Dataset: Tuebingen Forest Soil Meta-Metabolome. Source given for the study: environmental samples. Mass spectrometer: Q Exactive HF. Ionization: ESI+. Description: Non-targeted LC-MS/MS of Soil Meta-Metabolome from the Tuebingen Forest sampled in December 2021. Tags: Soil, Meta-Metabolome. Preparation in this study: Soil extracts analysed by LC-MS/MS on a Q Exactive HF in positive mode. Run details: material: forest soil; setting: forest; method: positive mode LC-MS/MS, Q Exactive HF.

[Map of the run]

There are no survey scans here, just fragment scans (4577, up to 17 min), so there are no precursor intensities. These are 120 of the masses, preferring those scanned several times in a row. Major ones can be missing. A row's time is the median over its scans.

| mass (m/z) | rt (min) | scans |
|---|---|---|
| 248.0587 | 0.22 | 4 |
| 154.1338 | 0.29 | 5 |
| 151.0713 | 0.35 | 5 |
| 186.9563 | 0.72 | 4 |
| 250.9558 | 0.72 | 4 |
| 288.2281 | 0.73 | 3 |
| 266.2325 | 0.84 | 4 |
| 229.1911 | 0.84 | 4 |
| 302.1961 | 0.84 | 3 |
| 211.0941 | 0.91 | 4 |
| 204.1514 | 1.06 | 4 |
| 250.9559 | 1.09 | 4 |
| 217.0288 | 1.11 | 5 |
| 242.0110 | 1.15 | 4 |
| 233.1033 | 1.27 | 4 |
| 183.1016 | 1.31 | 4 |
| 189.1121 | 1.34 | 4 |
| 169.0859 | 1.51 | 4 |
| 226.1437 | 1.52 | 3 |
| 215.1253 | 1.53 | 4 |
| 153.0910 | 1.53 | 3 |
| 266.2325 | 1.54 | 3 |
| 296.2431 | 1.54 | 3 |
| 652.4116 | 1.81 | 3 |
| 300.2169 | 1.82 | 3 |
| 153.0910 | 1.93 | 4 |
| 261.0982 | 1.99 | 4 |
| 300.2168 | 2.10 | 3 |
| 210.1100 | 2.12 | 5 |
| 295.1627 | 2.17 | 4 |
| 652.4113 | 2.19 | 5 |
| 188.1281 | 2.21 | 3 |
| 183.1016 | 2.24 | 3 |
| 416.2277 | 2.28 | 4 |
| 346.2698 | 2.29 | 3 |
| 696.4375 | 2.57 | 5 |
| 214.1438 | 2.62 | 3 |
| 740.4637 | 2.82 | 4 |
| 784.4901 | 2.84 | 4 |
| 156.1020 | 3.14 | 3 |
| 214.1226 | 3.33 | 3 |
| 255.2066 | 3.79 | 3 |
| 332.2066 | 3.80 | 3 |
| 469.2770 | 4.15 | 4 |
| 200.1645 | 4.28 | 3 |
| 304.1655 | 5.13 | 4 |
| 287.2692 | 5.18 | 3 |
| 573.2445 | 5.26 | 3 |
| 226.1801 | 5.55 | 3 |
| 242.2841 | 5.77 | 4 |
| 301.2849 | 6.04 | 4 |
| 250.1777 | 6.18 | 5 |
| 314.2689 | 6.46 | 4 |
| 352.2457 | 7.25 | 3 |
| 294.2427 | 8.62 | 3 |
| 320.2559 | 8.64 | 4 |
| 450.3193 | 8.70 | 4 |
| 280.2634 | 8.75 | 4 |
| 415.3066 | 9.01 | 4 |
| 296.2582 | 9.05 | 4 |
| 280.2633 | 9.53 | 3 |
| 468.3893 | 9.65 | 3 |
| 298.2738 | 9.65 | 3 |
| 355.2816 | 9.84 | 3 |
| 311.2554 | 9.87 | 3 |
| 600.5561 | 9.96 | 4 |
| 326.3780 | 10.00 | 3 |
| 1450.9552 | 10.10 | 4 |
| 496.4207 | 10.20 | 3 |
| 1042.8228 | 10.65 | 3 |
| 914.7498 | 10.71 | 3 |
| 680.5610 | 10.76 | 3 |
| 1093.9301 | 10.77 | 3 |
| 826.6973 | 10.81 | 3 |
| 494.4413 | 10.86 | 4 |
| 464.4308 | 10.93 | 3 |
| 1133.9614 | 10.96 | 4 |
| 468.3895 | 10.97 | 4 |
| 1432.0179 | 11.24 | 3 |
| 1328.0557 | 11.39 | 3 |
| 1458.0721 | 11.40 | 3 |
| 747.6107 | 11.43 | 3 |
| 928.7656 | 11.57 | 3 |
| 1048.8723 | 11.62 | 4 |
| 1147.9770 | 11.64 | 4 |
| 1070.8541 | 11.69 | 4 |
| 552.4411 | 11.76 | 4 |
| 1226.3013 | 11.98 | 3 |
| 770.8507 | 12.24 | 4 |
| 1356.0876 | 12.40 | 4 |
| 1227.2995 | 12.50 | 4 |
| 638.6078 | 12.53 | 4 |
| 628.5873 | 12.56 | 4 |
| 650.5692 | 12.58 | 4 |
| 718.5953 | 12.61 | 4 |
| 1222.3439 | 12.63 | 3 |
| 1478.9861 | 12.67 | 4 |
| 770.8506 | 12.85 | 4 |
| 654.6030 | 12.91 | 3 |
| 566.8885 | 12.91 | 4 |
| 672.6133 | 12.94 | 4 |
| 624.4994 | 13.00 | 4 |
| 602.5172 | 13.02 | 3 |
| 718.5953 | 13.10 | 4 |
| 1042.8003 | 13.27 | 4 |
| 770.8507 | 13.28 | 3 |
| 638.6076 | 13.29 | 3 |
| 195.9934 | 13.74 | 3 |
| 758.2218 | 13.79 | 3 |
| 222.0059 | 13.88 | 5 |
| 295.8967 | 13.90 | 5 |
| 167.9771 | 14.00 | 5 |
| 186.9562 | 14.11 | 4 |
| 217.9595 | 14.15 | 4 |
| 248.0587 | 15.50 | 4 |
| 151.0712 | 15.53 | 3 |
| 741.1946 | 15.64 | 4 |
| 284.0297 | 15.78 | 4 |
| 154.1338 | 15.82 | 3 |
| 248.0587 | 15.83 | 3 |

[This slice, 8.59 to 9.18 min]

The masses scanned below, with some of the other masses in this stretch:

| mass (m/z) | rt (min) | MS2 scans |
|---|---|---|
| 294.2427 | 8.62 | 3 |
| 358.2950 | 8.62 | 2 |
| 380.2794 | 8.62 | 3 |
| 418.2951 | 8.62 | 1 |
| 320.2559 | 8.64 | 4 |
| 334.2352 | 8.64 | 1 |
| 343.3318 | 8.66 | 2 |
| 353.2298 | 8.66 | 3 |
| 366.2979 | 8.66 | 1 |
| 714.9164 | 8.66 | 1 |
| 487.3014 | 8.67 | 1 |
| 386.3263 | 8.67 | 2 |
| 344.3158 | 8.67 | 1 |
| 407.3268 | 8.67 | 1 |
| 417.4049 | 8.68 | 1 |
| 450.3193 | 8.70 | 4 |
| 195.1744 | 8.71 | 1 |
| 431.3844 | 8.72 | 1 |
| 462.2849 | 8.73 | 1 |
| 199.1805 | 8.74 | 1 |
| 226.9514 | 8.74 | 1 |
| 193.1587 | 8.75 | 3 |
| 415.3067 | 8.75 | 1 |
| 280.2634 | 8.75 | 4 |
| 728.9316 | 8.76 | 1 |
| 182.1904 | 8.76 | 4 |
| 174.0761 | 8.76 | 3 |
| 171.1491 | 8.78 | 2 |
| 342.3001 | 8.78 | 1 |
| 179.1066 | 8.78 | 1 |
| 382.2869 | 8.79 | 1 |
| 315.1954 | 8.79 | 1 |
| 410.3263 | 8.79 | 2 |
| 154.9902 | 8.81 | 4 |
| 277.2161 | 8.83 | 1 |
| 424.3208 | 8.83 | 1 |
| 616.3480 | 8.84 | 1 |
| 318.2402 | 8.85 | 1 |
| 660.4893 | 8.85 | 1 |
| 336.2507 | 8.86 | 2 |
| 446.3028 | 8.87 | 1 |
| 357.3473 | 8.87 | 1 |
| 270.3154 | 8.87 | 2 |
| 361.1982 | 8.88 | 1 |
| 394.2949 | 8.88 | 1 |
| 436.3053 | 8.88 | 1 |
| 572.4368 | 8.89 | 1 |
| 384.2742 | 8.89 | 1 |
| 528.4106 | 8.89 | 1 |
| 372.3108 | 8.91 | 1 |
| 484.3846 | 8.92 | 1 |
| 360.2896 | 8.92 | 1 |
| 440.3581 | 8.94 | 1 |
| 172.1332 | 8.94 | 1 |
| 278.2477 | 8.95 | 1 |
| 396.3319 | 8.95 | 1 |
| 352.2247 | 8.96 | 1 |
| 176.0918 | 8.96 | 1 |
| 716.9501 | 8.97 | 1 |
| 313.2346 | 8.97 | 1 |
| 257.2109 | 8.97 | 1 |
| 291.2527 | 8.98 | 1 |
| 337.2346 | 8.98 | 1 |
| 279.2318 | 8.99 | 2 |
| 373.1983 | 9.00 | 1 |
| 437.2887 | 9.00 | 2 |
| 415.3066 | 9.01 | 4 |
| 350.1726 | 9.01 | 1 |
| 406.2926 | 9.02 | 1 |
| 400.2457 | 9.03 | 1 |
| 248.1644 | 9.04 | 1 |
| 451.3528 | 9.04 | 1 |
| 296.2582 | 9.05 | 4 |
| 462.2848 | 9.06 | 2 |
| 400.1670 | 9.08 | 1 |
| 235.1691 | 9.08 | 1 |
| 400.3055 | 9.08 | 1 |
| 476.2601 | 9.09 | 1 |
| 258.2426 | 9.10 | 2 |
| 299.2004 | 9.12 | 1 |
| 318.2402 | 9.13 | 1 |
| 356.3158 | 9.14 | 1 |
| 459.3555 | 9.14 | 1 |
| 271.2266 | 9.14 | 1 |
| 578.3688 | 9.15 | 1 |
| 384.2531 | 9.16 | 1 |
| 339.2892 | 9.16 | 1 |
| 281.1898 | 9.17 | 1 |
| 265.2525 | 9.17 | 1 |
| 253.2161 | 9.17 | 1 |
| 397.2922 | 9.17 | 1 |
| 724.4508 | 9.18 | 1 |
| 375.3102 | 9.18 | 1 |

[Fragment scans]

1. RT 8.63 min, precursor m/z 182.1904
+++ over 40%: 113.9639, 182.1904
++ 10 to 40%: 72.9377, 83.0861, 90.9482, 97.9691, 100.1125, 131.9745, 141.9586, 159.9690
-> Ion formula probably C12H24N+. Some main peaks are unassigned, so the spectrum may be mixed.

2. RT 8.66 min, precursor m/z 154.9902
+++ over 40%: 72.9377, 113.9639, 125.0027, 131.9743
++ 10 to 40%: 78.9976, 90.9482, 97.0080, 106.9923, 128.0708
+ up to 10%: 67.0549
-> Likely iron adduct ion: FeC4H7N2O+. Estimated probability 0.90.

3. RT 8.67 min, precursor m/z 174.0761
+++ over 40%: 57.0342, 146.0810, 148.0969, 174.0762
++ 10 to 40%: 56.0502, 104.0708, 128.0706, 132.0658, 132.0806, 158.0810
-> Composition C7H12NO4+; not identified further. Estimated probability 0.98.
Assigned peaks:
- 56.0502 C3H6N+
- 57.0342 C3H5O+
- 104.0708 C4H10NO2+
- 128.0706 C6H10NO2+
- 132.0658 C5H10NO3+
- 146.0810 C6H12NO3+
- 174.0762 C7H12NO4+ (precursor)

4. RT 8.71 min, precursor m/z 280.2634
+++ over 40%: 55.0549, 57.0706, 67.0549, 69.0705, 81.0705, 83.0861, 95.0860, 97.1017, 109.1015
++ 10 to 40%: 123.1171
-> Tentatively the lipid FA 18:2 amide (C18H33NO, [M+H]+). Estimated probability 0.66.
Assigned peaks:
- 55.0549 C4H7+
- 57.0706 C4H9+
- 67.0549 C5H7+
- 69.0705 C5H9+
- 81.0705 C6H9+
- 83.0861 C6H11+
- 95.0860 C7H11+
- 97.1017 C7H13+
- 109.1015 C8H13+
- 123.1171 C9H15+

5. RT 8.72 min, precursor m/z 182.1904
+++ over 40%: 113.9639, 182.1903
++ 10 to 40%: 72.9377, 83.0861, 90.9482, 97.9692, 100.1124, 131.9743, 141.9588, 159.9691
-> Ion formula probably C12H24N+. Some main peaks are unassigned, so the spectrum may be mixed.

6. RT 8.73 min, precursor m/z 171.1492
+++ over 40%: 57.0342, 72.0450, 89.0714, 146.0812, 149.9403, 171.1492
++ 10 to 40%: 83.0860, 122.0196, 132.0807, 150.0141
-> Ion C9H19N2O+, likely [M+H]+ of C9H18N2O; structure open. Estimated probability 0.81.
Assigned peaks:
- 57.0342 C3H5O+
- 72.0450 C3H6NO+
- 83.0860 C6H11+
- 89.0714 C3H9N2O+
- 171.1492 C9H19N2O+ (precursor)

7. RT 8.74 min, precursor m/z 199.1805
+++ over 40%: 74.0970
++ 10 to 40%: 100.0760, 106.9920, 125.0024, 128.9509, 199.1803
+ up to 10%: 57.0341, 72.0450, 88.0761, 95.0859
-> Ion C11H23N2O+, likely [M+H]+ of C11H22N2O; structure open. Estimated probability 0.95.
Assigned peaks:
- 57.0341 C3H5O+
- 72.0450 C3H6NO+
- 74.0970 C4H12N+
- 88.0761 C4H10NO+
- 95.0859 C7H11+
- 100.0760 C5H10NO+
- 199.1803 C11H23N2O+ (precursor)
Structure candidates for C11H22N2O [M+H]+, most likely first:
- 45% 3-cyclohexyl-1,1-diethylurea, CCN(CC)C(=O)NC1CCCCC1
- 55% other

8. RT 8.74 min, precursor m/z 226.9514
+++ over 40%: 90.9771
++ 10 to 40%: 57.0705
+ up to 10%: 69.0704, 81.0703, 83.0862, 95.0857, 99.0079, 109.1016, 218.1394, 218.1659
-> Reads as salt cluster ion. A better scan would help confirm this. Estimated probability 0.95.

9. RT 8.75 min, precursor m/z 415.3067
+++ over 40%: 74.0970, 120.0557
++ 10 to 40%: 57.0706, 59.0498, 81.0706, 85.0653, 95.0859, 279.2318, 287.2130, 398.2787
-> By mass alone: 120.0557 C6H6N3+, 95.0859 C7H11+, 85.0653 C5H9O+, 81.0706 C6H9+, 74.0970 C4H12N+, 59.0498 C3H7O+. No formula scored well. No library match.

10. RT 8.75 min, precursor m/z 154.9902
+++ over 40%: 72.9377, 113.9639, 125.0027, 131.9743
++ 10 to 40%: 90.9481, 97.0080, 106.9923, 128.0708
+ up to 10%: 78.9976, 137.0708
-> Likely iron adduct ion: FeC4H7N2O+. Estimated probability 0.90.

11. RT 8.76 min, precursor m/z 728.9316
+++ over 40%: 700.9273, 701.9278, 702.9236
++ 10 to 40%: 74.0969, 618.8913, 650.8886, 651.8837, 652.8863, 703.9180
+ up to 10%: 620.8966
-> Mass differences fit C6H6 to 650.8886. By mass alone: 74.0969 C4H12N+. No formula scored well. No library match.

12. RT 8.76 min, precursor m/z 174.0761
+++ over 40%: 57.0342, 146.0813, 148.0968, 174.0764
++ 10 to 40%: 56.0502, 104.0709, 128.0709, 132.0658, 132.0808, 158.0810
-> Composition C7H12NO4+; not identified further. Estimated probability 0.98.
Assigned peaks:
- 56.0502 C3H6N+
- 57.0342 C3H5O+
- 104.0709 C4H10NO2+
- 128.0709 C6H10NO2+
- 132.0658 C5H10NO3+
- 146.0813 C6H12NO3+
- 174.0764 C7H12NO4+ (precursor)

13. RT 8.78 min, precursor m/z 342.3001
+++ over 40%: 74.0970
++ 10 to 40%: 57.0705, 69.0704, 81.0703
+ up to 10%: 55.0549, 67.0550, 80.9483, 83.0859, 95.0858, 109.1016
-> Composition C20H40NO3+; not identified further. Estimated probability 1.00.
Assigned peaks:
- 55.0549 C4H7+
- 57.0705 C4H9+
- 67.0550 C5H7+
- 69.0704 C5H9+
- 74.0970 C4H12N+
- 81.0703 C6H9+
- 83.0859 C6H11+
- 95.0858 C7H11+
- 109.1016 C8H13+

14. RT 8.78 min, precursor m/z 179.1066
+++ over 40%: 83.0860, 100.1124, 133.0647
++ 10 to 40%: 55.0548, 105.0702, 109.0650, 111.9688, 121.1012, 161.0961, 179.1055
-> Ion C11H15O2+, likely [M+H]+ of C11H14O2; structure open. Estimated probability 0.78.
Assigned peaks:
- 55.0548 C4H7+
- 83.0860 C6H11+
- 105.0702 C8H9+
- 109.0650 C7H9O+
- 121.1012 C9H13+
- 133.0647 C9H9O+
- 161.0961 C11H13O+
- 179.1055 C11H15O2+ (precursor)

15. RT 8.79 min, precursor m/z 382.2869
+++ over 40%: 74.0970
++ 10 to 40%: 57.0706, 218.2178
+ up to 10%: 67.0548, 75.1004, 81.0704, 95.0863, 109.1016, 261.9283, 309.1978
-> By mass alone: 81.0704 C6H9+, 74.0970 C4H12N+. Tentative formulas, best first: C22H41NO2P+, score 0.17. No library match.

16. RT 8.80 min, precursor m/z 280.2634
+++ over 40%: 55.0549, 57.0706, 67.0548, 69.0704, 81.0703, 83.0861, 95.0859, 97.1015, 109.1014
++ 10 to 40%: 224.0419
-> Tentatively the lipid FA 18:2 amide (C18H33NO, [M+H]+). Estimated probability 0.66.
Assigned peaks:
- 55.0549 C4H7+
- 57.0706 C4H9+
- 67.0548 C5H7+
- 69.0704 C5H9+
- 81.0703 C6H9+
- 83.0861 C6H11+
- 95.0859 C7H11+
- 97.1015 C7H13+
- 109.1014 C8H13+

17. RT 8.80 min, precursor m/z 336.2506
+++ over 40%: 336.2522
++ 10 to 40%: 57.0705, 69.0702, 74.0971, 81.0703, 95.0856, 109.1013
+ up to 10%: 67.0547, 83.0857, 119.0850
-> By mass alone: 109.1013 C8H13+, 95.0856 C7H11+, 83.0857 C6H11+, 81.0703 C6H9+, 74.0971 C4H12N+, 69.0702 C5H9+, 67.0547 C5H7+, 57.0705 C4H9+. No formula scored well. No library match.

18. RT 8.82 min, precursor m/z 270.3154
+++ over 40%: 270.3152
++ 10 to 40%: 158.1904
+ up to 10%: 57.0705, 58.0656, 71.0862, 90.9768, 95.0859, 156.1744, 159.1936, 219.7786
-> Composition C18H40N+; not identified further. Estimated probability 0.99. Class: Organonitrogen compounds.
Assigned peaks:
- 57.0705 C4H9+
- 58.0656 C3H8N+
- 71.0862 C5H11+
- 156.1744 C10H22N+
- 158.1904 C10H24N+
- 270.3152 C18H40N+ (precursor)

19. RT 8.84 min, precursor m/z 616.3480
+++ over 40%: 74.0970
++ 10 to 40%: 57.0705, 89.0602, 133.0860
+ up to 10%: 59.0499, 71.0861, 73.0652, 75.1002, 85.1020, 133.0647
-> Tentative formulas, best first: C34H50NO9+, score 0.79. If C34H50NO9+: assigned ions: 133.0647 C9H9O+, 85.1020 C6H13+, 71.0861 C5H11+, 59.0499 C3H7O+, 57.0705 C4H9+. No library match.

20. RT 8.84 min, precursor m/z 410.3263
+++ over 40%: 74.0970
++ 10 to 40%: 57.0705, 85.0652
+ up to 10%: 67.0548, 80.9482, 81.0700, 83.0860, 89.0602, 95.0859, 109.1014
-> Ion formula probably C24H44NO4+. Estimated probability 0.79.
Assigned peaks:
- 57.0705 C4H9+
- 74.0970 C4H12N+
- 81.0700 C6H9+
- 83.0860 C6H11+
- 85.0652 C5H9O+
- 95.0859 C7H11+

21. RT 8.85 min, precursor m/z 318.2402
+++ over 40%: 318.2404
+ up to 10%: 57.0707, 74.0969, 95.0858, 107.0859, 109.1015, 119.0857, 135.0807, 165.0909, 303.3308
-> Composition C18H33NNaO2+; not identified further. This ion alone may not settle the call. Estimated probability 0.97.
Assigned peaks:
- 57.0707 C4H9+
- 74.0969 C4H12N+
- 95.0858 C7H11+
- 107.0859 C8H11+
- 109.1015 C8H13+
- 119.0857 C9H11+
- 135.0807 C9H11O+
- 165.0909 C10H13O2+
- 318.2404 C18H33NNaO2+ (precursor)

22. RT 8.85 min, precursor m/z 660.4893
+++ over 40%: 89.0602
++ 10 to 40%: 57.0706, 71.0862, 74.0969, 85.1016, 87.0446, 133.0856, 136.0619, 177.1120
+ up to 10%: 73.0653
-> Composition C32H70NO12+; not identified further. Estimated probability 1.00. Class: Organooxygen compounds.
Assigned peaks:
- 57.0706 C4H9+
- 71.0862 C5H11+
- 73.0653 C4H9O+
- 85.1016 C6H13+
- 87.0446 C4H7O2+
- 89.0602 C4H9O2+
- 133.0856 C6H13O3+
- 177.1120 C8H17O4+

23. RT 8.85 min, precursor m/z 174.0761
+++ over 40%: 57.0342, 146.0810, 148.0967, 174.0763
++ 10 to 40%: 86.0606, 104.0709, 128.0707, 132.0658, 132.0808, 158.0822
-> Composition C7H12NO4+; not identified further. Estimated probability 0.98.
Assigned peaks:
- 57.0342 C3H5O+
- 86.0606 C4H8NO+
- 104.0709 C4H10NO2+
- 128.0707 C6H10NO2+
- 132.0658 C5H10NO3+
- 146.0810 C6H12NO3+
- 174.0763 C7H12NO4+ (precursor)

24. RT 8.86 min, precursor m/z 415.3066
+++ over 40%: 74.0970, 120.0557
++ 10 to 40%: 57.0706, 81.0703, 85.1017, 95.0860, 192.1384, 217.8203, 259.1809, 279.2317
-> Formula C24H38N4O2 ([M+H]+), rings plus double bonds: 8. No structure assigned.
Assigned peaks:
- 57.0706 C4H9+
- 74.0970 C4H12N+
- 81.0703 C6H9+
- 85.1017 C6H13+
- 95.0860 C7H11+
- 120.0557 C6H6N3+
- 192.1384 C12H18NO+
- 259.1809 C16H23N2O+
- 279.2317 C16H29N3O+•

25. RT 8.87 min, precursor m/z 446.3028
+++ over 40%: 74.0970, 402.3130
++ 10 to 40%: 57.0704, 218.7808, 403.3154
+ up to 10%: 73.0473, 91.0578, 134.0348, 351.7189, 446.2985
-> By mass alone: 74.0970 C4H12N+, 57.0704 C4H9+. No formula scored well. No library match.

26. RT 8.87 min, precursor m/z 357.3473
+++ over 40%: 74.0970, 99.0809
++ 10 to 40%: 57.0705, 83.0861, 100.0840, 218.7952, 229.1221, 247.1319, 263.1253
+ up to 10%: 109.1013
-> Ion formula probably C21H45N2O2+. This ion alone may not settle the call. Estimated probability 0.77.
Assigned peaks:
- 57.0705 C4H9+
- 74.0970 C4H12N+
- 83.0861 C6H11+
- 99.0809 C6H11O+
- 109.1013 C8H13+

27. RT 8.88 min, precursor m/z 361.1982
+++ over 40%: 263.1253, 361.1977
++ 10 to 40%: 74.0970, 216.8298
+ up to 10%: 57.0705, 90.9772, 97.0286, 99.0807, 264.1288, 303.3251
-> By mass alone: 99.0807 C6H11O+, 97.0286 C5H5O2+, 74.0970 C4H12N+, 57.0705 C4H9+. No formula scored well. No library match.

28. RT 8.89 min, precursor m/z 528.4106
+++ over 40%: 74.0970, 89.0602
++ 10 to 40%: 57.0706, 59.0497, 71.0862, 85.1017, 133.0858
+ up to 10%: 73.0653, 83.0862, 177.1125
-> Composition C26H58NO9+; not identified further. Estimated probability 0.96. Class: Organooxygen compounds.
Assigned peaks:
- 57.0706 C4H9+
- 59.0497 C3H7O+
- 71.0862 C5H11+
- 73.0653 C4H9O+
- 83.0862 C6H11+
- 85.1017 C6H13+
- 89.0602 C4H9O2+
- 133.0858 C6H13O3+
- 177.1125 C8H17O4+

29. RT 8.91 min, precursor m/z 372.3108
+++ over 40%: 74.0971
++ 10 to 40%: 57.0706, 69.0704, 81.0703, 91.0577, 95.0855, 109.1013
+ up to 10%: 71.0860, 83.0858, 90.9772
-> Composition C21H42NO4+; not identified further. Estimated probability 1.00.
Assigned peaks:
- 57.0706 C4H9+
- 69.0704 C5H9+
- 71.0860 C5H11+
- 81.0703 C6H9+
- 83.0858 C6H11+
- 95.0855 C7H11+
- 109.1013 C8H13+

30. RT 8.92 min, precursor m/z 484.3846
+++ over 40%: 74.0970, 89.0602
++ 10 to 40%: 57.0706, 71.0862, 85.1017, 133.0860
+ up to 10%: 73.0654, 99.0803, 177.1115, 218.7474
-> Composition C24H54NO8+; not identified further. Estimated probability 0.92.
Assigned peaks:
- 57.0706 C4H9+
- 71.0862 C5H11+
- 73.0654 C4H9O+
- 85.1017 C6H13+
- 89.0602 C4H9O2+
- 99.0803 C6H11O+
- 133.0860 C6H13O3+

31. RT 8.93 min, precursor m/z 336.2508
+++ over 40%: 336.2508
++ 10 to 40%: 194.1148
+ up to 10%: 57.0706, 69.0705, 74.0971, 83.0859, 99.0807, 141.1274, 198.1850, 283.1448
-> By mass alone: 141.1274 C9H17O+, 99.0807 C6H11O+, 83.0859 C6H11+, 74.0971 C4H12N+, 69.0705 C5H9+. No formula scored well. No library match.

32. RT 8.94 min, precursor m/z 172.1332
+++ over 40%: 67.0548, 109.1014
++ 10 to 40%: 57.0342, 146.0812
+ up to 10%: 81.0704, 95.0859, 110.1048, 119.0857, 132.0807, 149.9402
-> Composition C9H18NO2+; not identified further. Estimated probability 1.00.
Assigned peaks:
- 57.0342 C3H5O+
- 67.0548 C5H7+
- 81.0704 C6H9+
- 95.0859 C7H11+
- 109.1014 C8H13+
- 119.0857 C9H11+

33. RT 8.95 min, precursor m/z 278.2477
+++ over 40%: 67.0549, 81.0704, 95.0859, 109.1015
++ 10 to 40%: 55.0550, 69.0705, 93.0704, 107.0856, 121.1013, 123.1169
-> Composition C18H32NO+; not identified further. Estimated probability 0.98.
Assigned peaks:
- 55.0550 C4H7+
- 67.0549 C5H7+
- 69.0705 C5H9+
- 81.0704 C6H9+
- 93.0704 C7H9+
- 95.0859 C7H11+
- 107.0856 C8H11+
- 109.1015 C8H13+
- 121.1013 C9H13+
- 123.1169 C9H15+

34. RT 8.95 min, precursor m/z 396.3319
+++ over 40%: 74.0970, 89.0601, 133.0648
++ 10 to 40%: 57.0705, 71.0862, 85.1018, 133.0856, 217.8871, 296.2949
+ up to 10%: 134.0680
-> Composition C20H46NO6+; not identified further. Estimated probability 0.95. Class: Organooxygen compounds.
Assigned peaks:
- 57.0705 C4H9+
- 71.0862 C5H11+
- 85.1018 C6H13+
- 89.0601 C4H9O2+
- 133.0648 C9H9O+
- 133.0856 C6H13O3+
- 296.2949 C19H38NO+

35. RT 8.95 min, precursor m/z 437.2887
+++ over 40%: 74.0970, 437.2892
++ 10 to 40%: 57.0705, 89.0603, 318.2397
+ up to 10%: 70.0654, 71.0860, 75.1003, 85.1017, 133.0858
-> Appears at about the same time as scan 24, and the two masses fit one molecule, C24H38N4O2, as [M+H]+ there and [M+Na]+ here. Without that clue: By mass alone: 89.0603 C4H9O2+, 85.1017 C6H13+, 74.0970 C4H12N+, 71.0860 C5H11+, 70.0654 C4H8N+, 57.0705 C4H9+. Commonly read as 89.0603 (polyethylene glycol unit), though other structures fit. No formula scored well. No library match.

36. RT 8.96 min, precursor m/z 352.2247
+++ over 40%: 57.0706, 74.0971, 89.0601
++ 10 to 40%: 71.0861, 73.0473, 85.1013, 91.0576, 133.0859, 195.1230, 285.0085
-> By mass alone: 133.0859 C6H13O3+, 89.0601 C4H9O2+, 85.1013 C6H13+, 74.0971 C4H12N+, 71.0861 C5H11+. Commonly read as 133.0859 (polyethylene glycol unit), 89.0601 (polyethylene glycol unit), though other structures fit. No formula scored well. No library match.

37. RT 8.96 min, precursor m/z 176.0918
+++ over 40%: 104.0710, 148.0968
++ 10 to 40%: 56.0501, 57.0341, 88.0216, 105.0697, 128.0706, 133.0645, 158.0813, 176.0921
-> Ion C7H14NO4+, likely [M+H]+ of C7H13NO4; structure open. Estimated probability 0.81.
Assigned peaks:
- 56.0501 C3H6N+
- 57.0341 C3H5O+
- 104.0710 C4H10NO2+
- 128.0706 C6H10NO2+
- 148.0968 C6H14NO3+
- 158.0813 C7H12NO3+
- 176.0921 C7H14NO4+ (precursor)

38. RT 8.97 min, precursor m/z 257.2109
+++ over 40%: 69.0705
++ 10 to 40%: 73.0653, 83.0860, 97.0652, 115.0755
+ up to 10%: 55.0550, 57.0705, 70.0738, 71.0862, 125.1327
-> Composition C15H29O3+; not identified further. Estimated probability 0.98.
Assigned peaks:
- 57.0705 C4H9+
- 69.0705 C5H9+
- 71.0862 C5H11+
- 73.0653 C4H9O+
- 83.0860 C6H11+
- 97.0652 C6H9O+
- 115.0755 C6H11O2+

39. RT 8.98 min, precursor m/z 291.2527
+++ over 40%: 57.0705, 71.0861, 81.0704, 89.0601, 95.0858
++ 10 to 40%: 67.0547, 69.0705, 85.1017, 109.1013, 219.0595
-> Ion formula probably C16H35O4+. Estimated probability 0.57.
Assigned peaks:
- 57.0705 C4H9+
- 67.0547 C5H7+
- 69.0705 C5H9+
- 71.0861 C5H11+
- 81.0704 C6H9+
- 85.1017 C6H13+
- 95.0858 C7H11+
- 109.1013 C8H13+

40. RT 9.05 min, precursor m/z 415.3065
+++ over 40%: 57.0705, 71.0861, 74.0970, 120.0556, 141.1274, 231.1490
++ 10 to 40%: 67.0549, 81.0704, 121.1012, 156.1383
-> Best formula C24H38N4O2 as [M+H]+; not identified further.
Assigned peaks:
- 57.0705 C4H9+
- 67.0549 C5H7+
- 71.0861 C5H11+
- 74.0970 C4H12N+
- 81.0704 C6H9+
- 120.0556 C6H6N3+
- 121.1012 C9H13+
- 141.1274 C9H17O+
- 156.1383 C9H18NO+
- 231.1490 C14H19N2O+

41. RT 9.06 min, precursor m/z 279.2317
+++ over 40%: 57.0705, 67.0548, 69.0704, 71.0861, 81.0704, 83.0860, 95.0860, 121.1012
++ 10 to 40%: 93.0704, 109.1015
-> Composition C18H31O2+; not identified further. Estimated probability 1.00.
Assigned peaks:
- 57.0705 C4H9+
- 67.0548 C5H7+
- 69.0704 C5H9+
- 71.0861 C5H11+
- 81.0704 C6H9+
- 83.0860 C6H11+
- 93.0704 C7H9+
- 95.0860 C7H11+
- 109.1015 C8H13+
- 121.1012 C9H13+

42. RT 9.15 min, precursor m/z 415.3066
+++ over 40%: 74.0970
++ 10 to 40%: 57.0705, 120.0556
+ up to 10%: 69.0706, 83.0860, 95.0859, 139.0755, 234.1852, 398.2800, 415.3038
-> Best formula C24H38N4O2 as [M+H]+; not identified further.
Assigned peaks:
- 57.0705 C4H9+
- 69.0706 C5H9+
- 74.0970 C4H12N+
- 83.0860 C6H11+
- 95.0859 C7H11+
- 120.0556 C6H6N3+
- 139.0755 C8H11O2+
- 234.1852 C15H24NO+
- 415.3038 C24H39N4O2+ (precursor)

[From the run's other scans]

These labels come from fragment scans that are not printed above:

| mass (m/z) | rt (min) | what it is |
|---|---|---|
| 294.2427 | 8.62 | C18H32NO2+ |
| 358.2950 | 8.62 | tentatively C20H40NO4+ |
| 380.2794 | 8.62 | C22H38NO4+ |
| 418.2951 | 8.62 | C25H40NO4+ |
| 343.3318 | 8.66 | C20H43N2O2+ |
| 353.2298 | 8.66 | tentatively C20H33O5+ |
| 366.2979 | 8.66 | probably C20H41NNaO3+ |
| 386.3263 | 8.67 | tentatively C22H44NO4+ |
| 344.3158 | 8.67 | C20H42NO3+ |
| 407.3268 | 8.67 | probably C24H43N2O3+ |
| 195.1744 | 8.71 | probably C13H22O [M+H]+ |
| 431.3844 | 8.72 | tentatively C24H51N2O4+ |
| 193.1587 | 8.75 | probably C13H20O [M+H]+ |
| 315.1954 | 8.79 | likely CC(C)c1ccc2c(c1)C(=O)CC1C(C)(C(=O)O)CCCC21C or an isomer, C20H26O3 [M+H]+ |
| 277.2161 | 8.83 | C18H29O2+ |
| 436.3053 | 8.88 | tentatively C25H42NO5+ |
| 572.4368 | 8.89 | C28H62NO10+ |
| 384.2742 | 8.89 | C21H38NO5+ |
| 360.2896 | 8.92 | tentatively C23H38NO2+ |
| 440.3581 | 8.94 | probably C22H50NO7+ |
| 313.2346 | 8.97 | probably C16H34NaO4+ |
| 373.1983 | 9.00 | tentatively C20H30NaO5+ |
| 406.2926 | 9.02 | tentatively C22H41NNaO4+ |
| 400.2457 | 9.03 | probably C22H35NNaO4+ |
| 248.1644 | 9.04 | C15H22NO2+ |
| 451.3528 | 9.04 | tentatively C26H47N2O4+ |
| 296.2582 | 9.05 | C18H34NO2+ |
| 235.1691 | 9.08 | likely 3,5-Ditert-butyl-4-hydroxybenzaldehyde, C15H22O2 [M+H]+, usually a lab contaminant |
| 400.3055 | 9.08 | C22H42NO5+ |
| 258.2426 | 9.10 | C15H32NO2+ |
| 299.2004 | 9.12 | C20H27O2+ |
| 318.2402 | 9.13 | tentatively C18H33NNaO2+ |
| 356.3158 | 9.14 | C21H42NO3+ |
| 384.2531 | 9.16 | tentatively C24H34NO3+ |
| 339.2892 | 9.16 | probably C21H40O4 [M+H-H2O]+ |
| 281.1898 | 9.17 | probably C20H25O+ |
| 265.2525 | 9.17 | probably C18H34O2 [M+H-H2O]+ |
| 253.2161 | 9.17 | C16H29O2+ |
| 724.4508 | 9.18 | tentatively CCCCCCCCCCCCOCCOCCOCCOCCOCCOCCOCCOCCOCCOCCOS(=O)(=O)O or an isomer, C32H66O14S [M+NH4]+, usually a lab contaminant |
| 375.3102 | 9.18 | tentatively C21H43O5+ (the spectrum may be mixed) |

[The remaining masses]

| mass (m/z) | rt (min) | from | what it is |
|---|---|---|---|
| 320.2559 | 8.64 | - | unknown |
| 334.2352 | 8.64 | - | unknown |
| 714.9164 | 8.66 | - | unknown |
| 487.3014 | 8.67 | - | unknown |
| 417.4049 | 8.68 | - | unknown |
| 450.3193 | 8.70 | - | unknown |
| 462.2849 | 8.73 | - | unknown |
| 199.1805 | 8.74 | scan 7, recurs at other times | probably C11H22N2O [M+H]+ (perhaps background, or a peak's tail) |
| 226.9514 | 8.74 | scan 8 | probably a salt cluster ion |
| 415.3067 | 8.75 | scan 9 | unknown |
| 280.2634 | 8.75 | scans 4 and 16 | tentatively FA 18:2 amide, C18H33NO [M+H]+ |
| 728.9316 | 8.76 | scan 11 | unknown |
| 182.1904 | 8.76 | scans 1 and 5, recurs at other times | tentatively C12H24N+ (the spectrum may be mixed) (perhaps background, or a peak's tail) |
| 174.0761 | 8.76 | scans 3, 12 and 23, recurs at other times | C7H12NO4+ (perhaps background, or a peak's tail) |
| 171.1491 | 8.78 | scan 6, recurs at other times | probably C9H18N2O [M+H]+ (perhaps background, or a peak's tail) |
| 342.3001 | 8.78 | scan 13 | C20H40NO3+ |
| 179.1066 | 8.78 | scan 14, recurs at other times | probably C11H14O2 [M+H]+ (perhaps background, or a peak's tail) |
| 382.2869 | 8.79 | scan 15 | unknown |
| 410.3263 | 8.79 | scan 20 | tentatively C24H44NO4+ |
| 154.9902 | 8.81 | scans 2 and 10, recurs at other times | probably an iron adduct ion (perhaps background, or a peak's tail) |
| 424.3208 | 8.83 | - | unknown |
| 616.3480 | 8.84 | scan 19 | unknown |
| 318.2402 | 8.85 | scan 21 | probably C18H33NNaO2+ |
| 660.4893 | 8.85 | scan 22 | C32H70NO12+ |
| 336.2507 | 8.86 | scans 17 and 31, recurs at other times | unknown (perhaps background, or a peak's tail) |
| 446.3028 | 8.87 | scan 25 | unknown |
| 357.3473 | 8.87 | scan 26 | tentatively C21H45N2O2+ |
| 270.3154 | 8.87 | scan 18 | C18H40N+ |
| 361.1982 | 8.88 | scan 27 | unknown |
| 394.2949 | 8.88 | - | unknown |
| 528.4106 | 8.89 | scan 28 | C26H58NO9+ |
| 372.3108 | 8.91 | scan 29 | C21H42NO4+ |
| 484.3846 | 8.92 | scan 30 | C24H54NO8+ |
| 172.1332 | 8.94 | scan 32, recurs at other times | C9H18NO2+ (perhaps background, or a peak's tail) |
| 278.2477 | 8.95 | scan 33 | C18H32NO+ |
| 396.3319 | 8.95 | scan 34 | C20H46NO6+ |
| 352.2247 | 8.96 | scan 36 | unknown |
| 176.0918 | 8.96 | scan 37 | probably C7H13NO4 [M+H]+ |
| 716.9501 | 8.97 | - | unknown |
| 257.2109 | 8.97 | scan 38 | C15H29O3+ |
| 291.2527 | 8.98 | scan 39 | tentatively C16H35O4+ |
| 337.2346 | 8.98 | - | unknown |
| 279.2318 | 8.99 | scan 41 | C18H31O2+ |
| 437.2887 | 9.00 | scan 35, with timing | probably [M+Na]+ of the molecule that gives 415.3066 (C24H38N4O2) |
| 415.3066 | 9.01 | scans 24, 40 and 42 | probably C24H38N4O2 [M+H]+ |
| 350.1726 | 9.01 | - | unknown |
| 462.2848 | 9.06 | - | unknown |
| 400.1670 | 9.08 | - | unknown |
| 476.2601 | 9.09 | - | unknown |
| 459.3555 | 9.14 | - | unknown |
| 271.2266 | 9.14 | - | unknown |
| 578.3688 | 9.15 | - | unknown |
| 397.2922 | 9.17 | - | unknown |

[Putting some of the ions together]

- At 9.01 min, 2 masses probably come from one molecule, C24H38N4O2: 415.3066 [M+H]+ and 437.2887 [M+Na]+.